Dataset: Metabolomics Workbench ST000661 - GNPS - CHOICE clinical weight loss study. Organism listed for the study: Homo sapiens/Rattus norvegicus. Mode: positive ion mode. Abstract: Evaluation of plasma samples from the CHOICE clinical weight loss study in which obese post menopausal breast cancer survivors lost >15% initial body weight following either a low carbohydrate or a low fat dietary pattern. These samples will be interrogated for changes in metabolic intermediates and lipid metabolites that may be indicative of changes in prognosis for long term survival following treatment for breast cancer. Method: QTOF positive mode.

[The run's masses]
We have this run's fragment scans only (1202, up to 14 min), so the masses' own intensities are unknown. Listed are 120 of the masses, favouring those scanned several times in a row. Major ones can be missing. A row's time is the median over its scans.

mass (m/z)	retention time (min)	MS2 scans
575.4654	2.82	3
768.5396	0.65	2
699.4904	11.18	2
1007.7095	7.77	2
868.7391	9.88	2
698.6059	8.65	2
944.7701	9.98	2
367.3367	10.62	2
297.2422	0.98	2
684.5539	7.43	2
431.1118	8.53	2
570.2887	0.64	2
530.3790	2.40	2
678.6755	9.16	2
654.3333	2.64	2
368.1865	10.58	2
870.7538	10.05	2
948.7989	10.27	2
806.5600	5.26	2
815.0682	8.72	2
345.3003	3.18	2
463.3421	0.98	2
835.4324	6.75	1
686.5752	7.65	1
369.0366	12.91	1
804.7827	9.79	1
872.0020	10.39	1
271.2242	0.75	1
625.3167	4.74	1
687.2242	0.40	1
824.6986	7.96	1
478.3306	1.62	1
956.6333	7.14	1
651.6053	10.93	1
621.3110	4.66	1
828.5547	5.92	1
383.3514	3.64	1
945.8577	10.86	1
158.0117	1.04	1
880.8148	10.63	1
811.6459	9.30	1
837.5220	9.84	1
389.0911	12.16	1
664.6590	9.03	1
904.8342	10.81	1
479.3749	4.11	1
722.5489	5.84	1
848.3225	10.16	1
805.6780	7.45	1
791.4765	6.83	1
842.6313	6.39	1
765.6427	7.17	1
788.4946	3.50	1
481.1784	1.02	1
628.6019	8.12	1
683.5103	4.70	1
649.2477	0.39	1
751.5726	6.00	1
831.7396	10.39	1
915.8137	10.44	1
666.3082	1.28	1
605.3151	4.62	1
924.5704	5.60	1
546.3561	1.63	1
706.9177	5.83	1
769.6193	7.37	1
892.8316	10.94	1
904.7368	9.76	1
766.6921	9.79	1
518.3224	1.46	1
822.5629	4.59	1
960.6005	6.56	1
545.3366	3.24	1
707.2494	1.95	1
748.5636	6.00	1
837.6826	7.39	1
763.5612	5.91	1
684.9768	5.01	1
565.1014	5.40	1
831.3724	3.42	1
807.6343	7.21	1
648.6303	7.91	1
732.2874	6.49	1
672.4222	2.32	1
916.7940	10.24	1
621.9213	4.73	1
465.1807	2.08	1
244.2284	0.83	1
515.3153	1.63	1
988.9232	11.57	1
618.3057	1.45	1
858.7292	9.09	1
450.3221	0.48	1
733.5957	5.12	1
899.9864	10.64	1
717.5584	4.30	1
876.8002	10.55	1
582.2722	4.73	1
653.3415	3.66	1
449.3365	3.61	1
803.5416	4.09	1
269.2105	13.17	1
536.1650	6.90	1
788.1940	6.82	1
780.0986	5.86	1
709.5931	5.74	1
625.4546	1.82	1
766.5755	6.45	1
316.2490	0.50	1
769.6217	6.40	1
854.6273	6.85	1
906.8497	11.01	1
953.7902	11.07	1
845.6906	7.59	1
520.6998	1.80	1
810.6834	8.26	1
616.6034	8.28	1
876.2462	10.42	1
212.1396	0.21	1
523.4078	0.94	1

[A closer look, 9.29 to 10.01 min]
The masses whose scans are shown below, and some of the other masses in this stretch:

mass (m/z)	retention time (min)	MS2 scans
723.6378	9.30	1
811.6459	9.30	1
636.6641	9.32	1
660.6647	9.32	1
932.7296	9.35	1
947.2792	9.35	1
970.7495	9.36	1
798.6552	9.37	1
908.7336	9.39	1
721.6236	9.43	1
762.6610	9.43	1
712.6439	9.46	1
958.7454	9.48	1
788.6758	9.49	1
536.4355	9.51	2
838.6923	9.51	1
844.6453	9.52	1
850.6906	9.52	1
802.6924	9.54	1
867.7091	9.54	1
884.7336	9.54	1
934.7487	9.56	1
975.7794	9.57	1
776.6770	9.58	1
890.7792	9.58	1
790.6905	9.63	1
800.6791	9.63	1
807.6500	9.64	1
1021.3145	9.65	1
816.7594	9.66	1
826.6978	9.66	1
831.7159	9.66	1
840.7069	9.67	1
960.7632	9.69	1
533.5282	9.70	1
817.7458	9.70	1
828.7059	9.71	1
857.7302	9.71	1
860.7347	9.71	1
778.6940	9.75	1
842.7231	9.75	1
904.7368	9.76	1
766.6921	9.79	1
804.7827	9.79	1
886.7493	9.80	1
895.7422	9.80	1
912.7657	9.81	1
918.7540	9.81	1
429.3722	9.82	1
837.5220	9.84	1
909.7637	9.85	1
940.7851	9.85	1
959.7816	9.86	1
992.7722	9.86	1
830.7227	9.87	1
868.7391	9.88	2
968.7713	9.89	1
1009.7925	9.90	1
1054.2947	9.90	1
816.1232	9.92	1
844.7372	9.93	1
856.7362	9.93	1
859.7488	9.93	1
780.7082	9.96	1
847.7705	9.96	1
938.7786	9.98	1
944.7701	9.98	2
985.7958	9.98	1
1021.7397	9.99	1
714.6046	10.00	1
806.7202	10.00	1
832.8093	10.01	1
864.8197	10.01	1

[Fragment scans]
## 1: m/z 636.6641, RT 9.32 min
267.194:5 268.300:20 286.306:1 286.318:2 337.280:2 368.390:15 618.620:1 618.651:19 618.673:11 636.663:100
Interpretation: The ion is C42H86NO2+. This scan alone may not settle the call.

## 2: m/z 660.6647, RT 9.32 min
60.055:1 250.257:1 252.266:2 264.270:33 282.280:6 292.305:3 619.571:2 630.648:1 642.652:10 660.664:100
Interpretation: The ion is C44H86NO2+. Confidence 1.00.
Annotated peaks: 264.270 C18H34N+; 282.280 C18H36NO+; 642.652 C44H84NO+; 660.664 C44H86NO2+ precursor

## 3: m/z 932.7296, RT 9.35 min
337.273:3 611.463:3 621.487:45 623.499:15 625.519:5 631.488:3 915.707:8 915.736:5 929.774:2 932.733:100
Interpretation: Ion formula probably C59H98NO7+. Confidence 0.59.
Annotated peaks: 337.273 C21H37O3+; 621.487 C41H65O4+; 625.519 C41H69O4+; 915.707 C59H95O7+; 915.736 C59H97NO6+•; 932.733 C59H98NO7+ precursor

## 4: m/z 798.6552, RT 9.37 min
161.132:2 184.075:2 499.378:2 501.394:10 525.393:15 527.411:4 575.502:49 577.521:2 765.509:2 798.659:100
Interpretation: Ion formula probably C50H88NO6+.
Annotated peaks: 161.132 C12H17+; 499.378 C32H51O4+; 501.394 C32H53O4+; 525.393 C34H53O4+; 527.411 C34H55O4+; 575.502 C37H67O4+; 798.659 C50H88NO6+ precursor

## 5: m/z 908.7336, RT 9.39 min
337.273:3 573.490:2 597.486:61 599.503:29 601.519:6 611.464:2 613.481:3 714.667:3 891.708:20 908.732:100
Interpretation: C57H98NO7+; most likely C57H94O7 as [M+NH4]+. No structure assigned. Confidence 0.98. Class: Glycerolipids.
Annotated peaks: 337.273 C21H37O3+; 597.486 C39H65O4+; 599.503 C39H67O4+; 601.519 C39H69O4+; 613.481 C39H65O5+; 891.708 C57H95O7+; 908.732 C57H98NO7+ precursor

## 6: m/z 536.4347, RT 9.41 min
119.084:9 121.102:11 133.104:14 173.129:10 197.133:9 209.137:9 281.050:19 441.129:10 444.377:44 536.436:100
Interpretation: Fragments with one fitting formula: 121.102 C9H13+.

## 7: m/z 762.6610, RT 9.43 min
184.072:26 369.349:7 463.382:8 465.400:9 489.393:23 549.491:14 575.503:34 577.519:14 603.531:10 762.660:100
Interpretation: Lipid: TG 44:3 (C47H84O6, [M+NH4]+).
Annotated peaks: 489.393 C31H53O4+; 549.491 C35H65O4+; 575.503 C37H67O4+; 577.519 C37H69O4+; 762.660 C47H88NO6+ precursor

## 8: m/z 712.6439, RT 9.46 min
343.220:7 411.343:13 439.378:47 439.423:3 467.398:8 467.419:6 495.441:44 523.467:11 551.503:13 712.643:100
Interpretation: Level 3: TG 40:0 | C43H82O6 | [M+NH4]+.
Annotated peaks: 439.378 C27H51O4+; 495.441 C31H59O4+; 551.503 C35H67O4+; 712.643 C43H86NO6+ precursor

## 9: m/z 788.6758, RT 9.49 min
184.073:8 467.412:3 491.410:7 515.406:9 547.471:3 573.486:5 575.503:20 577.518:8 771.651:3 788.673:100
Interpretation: [M+NH4]+ of TG 46:4, C49H86O6 (rule-based lipid annotation).
Annotated peaks: 467.412 C29H55O4+; 491.410 C31H55O4+; 547.471 C35H63O4+; 573.486 C37H65O4+; 575.503 C37H67O4+; 577.518 C37H69O4+; 771.651 C49H87O6+; 788.673 C49H90NO6+ precursor

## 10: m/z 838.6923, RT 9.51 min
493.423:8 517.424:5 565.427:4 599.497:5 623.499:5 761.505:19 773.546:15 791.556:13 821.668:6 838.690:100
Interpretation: Level 3: TG 50:7 | C53H88O6 | [M+NH4]+.
Annotated peaks: 493.423 C31H57O4+; 517.424 C33H57O4+; 565.427 C37H57O4+; 821.668 C53H89O6+; 838.690 C53H92NO6+ precursor

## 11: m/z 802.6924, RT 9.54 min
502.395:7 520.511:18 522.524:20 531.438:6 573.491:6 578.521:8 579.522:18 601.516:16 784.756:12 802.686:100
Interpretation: Precursor ion composition C50H92NO6+; no structure assigned.
Annotated peaks: 520.511 C34H66NO2+; 522.524 C34H68NO2+; 573.491 C37H65O4+; 601.516 C39H69O4+; 802.686 C50H92NO6+ precursor

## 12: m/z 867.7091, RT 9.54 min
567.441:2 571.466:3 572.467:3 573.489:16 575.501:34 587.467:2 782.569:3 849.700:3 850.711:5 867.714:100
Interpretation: Ion formula probably C55H95O7+.
Annotated peaks: 567.441 C37H59O4+; 573.489 C37H65O4+; 575.501 C37H67O4+; 587.467 C37H63O5+; 849.700 C55H93O6+; 850.711 C55H94O6+•; 867.714 C55H95O7+ precursor

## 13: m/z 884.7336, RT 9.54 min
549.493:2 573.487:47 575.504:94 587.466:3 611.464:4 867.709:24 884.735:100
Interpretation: Ion formula probably C55H98NO7+.
Annotated peaks: 573.487 C37H65O4+; 575.504 C37H67O4+; 867.709 C55H95O7+; 884.735 C55H98NO7+ precursor

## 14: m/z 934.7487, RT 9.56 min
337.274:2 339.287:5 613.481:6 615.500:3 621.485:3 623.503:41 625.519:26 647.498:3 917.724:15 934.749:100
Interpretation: C59H100NO7+; most likely C59H96O7 as [M+NH4]+. No structure assigned. Confidence 0.89. Class: Glycerolipids.
Annotated peaks: 337.274 C21H37O3+; 613.481 C39H65O5+; 615.500 C39H67O5+; 621.485 C41H65O4+; 623.503 C41H67O4+; 625.519 C41H69O4+; 917.724 C59H97O7+; 934.749 C59H100NO7+ precursor

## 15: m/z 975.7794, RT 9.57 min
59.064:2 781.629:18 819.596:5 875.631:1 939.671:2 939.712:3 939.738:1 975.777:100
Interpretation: Ion formula probably C61H103N2O7+. Another ion of the same compound would help confirm this.

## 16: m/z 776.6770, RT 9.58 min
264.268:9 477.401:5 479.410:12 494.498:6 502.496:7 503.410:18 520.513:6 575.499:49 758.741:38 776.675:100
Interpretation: The ion is C48H90NO6+. This scan alone may not settle the call.

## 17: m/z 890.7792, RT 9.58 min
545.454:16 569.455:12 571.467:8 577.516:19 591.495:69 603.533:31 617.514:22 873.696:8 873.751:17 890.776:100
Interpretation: The ion is C55H104NO7+. This scan alone may not settle the call.

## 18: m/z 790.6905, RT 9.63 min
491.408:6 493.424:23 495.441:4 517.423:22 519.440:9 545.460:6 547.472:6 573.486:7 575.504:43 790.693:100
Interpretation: [M+NH4]+ of TG 46:3, C49H88O6 (rule-based lipid annotation).
Annotated peaks: 491.408 C31H55O4+; 493.424 C31H57O4+; 495.441 C31H59O4+; 517.423 C33H57O4+; 519.440 C33H59O4+; 545.460 C35H61O4+; 547.472 C35H63O4+; 573.486 C37H65O4+; 575.504 C37H67O4+; 790.693 C49H92NO6+ precursor

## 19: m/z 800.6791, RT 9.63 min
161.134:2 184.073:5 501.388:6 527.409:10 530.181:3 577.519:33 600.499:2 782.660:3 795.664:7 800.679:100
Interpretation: Ion formula probably C50H90NO6+.
Annotated peaks: 161.134 C12H17+; 527.409 C34H55O4+; 577.519 C37H69O4+; 600.499 C38H66NO4+; 800.679 C50H90NO6+ precursor

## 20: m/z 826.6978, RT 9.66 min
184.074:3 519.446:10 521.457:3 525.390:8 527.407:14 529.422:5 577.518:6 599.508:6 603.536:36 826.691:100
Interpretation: Ion formula probably C52H92NO6+. Confidence 0.69.
Annotated peaks: 519.446 C36H57NO+•; 521.457 C33H61O4+; 577.518 C37H69O4+; 599.508 C39H67O4+; 603.536 C39H71O4+; 826.691 C52H92NO6+ precursor

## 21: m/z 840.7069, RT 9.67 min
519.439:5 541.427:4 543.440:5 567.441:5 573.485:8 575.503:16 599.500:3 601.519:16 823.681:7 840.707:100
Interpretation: triacylglycerol; TG 50:6; C53H90O6; [M+NH4]+.
Annotated peaks: 519.439 C33H59O4+; 541.427 C35H57O4+; 543.440 C35H59O4+; 567.441 C37H59O4+; 573.485 C37H65O4+; 575.503 C37H67O4+; 601.519 C39H69O4+; 823.681 C53H91O6+; 840.707 C53H94NO6+ precursor

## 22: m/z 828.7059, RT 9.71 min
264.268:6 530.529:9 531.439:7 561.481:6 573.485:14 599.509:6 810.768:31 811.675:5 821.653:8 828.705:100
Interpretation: Ion formula probably C52H94NO6+.

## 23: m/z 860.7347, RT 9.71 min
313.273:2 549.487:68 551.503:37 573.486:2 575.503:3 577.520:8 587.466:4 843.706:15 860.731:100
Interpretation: C53H98NO7+; most likely C53H94O7 as [M+NH4]+. No structure assigned. Confidence 0.98.
Annotated peaks: 549.487 C35H65O4+; 551.503 C35H67O4+; 577.520 C37H69O4+; 587.466 C37H63O5+; 843.706 C53H95O7+; 860.731 C53H98NO7+ precursor

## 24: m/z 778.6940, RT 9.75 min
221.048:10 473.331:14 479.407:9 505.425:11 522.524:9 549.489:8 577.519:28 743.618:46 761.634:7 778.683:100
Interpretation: The ion is C48H92NO6+.

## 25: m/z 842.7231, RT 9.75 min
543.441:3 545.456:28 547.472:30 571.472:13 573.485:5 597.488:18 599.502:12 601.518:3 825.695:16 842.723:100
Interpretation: [M+NH4]+ of TG 50:5, C53H92O6 (rule-based lipid annotation).
Annotated peaks: 543.441 C35H59O4+; 545.456 C35H61O4+; 547.472 C35H63O4+; 571.472 C37H63O4+; 597.488 C39H65O4+; 599.502 C39H67O4+; 601.518 C39H69O4+; 825.695 C53H93O6+; 842.723 C53H96NO6+ precursor

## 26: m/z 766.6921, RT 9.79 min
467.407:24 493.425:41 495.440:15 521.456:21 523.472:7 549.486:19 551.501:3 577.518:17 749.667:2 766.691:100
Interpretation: [M+NH4]+ of TG 44:1, C47H88O6 (rule-based lipid annotation).
Annotated peaks: 467.407 C29H55O4+; 493.425 C31H57O4+; 495.440 C31H59O4+; 521.456 C33H61O4+; 523.472 C33H63O4+; 549.486 C35H65O4+; 577.518 C37H69O4+; 749.667 C47H89O6+; 766.691 C47H92NO6+ precursor

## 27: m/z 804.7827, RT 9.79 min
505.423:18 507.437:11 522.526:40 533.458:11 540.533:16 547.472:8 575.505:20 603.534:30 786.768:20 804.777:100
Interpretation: Ion formula probably C52H102NO4+.

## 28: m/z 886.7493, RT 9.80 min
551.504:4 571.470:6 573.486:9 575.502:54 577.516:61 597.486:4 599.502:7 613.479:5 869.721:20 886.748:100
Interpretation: The ion is C55H100NO7+. Confidence 0.98. Class: Glycerolipids.
Annotated peaks: 551.504 C35H67O4+; 571.470 C37H63O4+; 573.486 C37H65O4+; 575.502 C37H67O4+; 597.486 C39H65O4+; 599.502 C39H67O4+; 869.721 C55H97O7+; 886.748 C55H100NO7+ precursor

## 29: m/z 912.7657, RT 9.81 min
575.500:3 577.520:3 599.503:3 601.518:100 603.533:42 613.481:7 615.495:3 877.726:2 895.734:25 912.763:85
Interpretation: Ion formula probably C57H102NO7+.
Annotated peaks: 601.518 C39H69O4+; 603.533 C39H71O4+; 613.481 C39H65O5+; 912.763 C57H102NO7+ precursor

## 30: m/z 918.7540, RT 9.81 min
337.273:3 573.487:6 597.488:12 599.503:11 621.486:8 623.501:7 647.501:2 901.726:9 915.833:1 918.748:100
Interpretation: triacylglycerol; TG 56:9; C59H96O6; [M+NH4]+.
Annotated peaks: 337.273 C21H37O3+; 573.487 C37H65O4+; 597.488 C39H65O4+; 599.503 C39H67O4+; 621.486 C41H65O4+; 623.501 C41H67O4+; 647.501 C43H67O4+; 901.726 C59H97O6+; 918.748 C59H100NO6+ precursor

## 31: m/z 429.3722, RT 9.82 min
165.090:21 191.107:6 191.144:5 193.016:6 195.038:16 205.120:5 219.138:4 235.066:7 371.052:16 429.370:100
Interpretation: Unknown.

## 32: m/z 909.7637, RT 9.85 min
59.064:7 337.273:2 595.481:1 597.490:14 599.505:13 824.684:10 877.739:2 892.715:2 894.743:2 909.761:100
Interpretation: Ion formula probably C57H101N2O6+. Another ion of the same compound would help confirm this. Confidence 0.85.
Annotated peaks: 337.273 C21H37O3+; 597.490 C39H65O4+; 599.505 C39H67O4+; 877.739 C56H97N2O5+; 894.743 C56H98N2O6+•; 909.761 C57H101N2O6+ precursor

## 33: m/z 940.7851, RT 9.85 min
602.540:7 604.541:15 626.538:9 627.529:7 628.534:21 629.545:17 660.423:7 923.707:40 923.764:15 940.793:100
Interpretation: Ion formula probably C59H104NO7+. What was isolated is the M+2 isotope of that ion. Confidence 0.60.

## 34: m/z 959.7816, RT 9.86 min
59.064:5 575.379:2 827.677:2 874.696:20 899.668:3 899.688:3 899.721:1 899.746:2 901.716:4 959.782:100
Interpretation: Ion formula probably C61H103N2O6+. Another ion of the same compound would help confirm this. Confidence 0.61.
Annotated peaks: 874.696 C56H92NO6+; 899.721 C58H95N2O5+; 899.746 C60H99O5+; 901.716 C58H95NO6+•; 959.782 C61H103N2O6+ precursor

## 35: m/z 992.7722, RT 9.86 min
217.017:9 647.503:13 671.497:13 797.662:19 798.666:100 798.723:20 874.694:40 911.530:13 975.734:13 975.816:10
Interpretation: Ion formula probably C65H102NO6+. Confidence 0.62.
Annotated peaks: 647.503 C43H67O4+; 798.666 C50H88NO6+; 798.723 C56H94O2+•; 874.694 C56H92NO6+

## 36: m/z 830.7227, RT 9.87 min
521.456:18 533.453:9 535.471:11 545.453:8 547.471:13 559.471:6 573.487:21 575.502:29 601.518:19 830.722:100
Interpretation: Level 3: TG 49:4 | C52H92O6 | [M+NH4]+.
Annotated peaks: 521.456 C33H61O4+; 535.471 C34H63O4+; 547.471 C35H63O4+; 559.471 C36H63O4+; 573.487 C37H65O4+; 575.502 C37H67O4+; 601.518 C39H69O4+; 830.722 C52H96NO6+ precursor

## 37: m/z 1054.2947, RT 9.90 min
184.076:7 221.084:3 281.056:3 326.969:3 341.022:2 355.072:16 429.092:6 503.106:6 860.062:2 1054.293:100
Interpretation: Likely siloxane background ion. Confidence 0.95.

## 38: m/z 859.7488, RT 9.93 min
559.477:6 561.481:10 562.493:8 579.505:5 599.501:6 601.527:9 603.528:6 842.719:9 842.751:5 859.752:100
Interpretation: Ion formula probably C53H99N2O6+. Another ion of the same compound would help confirm this. Confidence 0.61.
Annotated peaks: 559.477 C36H63O4+; 561.481 C31H65N2O6+; 603.528 C34H71N2O6+; 842.719 C53H96NO6+; 842.751 C53H98N2O5+•; 859.752 C53H99N2O6+ precursor

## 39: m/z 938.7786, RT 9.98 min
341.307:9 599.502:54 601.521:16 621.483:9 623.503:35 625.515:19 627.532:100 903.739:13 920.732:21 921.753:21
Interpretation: Precursor loses NH3 to 921.753, H2O + NH3 to 903.739.

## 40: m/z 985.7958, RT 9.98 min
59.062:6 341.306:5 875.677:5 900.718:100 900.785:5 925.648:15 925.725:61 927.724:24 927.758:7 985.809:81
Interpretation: Ion formula probably C63H105N2O6+. Another ion of the same compound would help confirm this. Confidence 0.65.
Annotated peaks: 341.306 C21H41O3+; 900.718 C59H96O6+•; 900.785 C60H102NO4+; 925.725 C61H97O6+; 927.724 C59H95N2O6+; 927.758 C60H99N2O5+; 985.809 C63H105N2O6+ precursor

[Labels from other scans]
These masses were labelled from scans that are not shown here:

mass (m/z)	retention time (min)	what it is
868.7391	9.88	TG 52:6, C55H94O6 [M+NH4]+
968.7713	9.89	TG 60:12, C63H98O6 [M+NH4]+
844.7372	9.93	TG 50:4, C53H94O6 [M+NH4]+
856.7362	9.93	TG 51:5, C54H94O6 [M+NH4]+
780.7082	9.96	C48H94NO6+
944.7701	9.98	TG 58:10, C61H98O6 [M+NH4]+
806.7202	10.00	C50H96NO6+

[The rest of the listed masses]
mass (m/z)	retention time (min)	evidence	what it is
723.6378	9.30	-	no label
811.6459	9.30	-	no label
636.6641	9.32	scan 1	probably C42H86NO2+
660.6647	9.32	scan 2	C44H86NO2+
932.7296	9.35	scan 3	tentatively C59H98NO7+
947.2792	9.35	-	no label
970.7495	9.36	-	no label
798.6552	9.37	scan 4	tentatively C50H88NO6+
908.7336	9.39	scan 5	probably C57H94O7 [M+NH4]+
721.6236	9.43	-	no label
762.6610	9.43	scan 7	TG 44:3, C47H84O6 [M+NH4]+
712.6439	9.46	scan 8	TG 40:0, C43H82O6 [M+NH4]+
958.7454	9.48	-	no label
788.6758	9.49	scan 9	TG 46:4, C49H86O6 [M+NH4]+
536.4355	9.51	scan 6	no label
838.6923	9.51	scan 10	TG 50:7, C53H88O6 [M+NH4]+
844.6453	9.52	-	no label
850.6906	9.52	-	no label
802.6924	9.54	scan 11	C50H92NO6+
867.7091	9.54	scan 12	tentatively C55H95O7+
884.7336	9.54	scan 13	tentatively C55H98NO7+
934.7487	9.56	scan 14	probably C59H96O7 [M+NH4]+
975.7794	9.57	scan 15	tentatively C61H103N2O7+
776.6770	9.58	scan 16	probably C48H90NO6+
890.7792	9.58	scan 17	probably C55H104NO7+
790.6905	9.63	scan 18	TG 46:3, C49H88O6 [M+NH4]+
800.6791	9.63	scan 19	tentatively C50H90NO6+
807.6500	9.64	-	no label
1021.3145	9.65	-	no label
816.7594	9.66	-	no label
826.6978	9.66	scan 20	tentatively C52H92NO6+
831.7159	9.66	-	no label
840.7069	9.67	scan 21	TG 50:6, C53H90O6 [M+NH4]+
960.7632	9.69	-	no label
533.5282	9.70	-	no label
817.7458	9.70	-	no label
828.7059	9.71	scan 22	tentatively C52H94NO6+
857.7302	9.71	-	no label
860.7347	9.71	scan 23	probably C53H94O7 [M+NH4]+
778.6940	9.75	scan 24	probably C48H92NO6+
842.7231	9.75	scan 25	TG 50:5, C53H92O6 [M+NH4]+
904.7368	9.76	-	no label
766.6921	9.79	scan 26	TG 44:1, C47H88O6 [M+NH4]+
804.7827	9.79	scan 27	tentatively C52H102NO4+
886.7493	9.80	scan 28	C55H100NO7+
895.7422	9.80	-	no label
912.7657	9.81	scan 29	tentatively C57H102NO7+
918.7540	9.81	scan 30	TG 56:9, C59H96O6 [M+NH4]+
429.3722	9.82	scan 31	no label
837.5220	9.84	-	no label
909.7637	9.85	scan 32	tentatively C57H101N2O6+
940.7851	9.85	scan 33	perhaps an isotope peak of C59H104NO7+
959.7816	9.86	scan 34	tentatively C61H103N2O6+
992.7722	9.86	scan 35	tentatively C65H102NO6+
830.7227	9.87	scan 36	TG 49:4, C52H92O6 [M+NH4]+
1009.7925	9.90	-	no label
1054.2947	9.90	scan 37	probably a siloxane background ion
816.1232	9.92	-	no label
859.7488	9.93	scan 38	tentatively C53H99N2O6+
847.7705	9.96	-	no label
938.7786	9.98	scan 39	no label
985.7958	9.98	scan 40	tentatively C63H105N2O6+
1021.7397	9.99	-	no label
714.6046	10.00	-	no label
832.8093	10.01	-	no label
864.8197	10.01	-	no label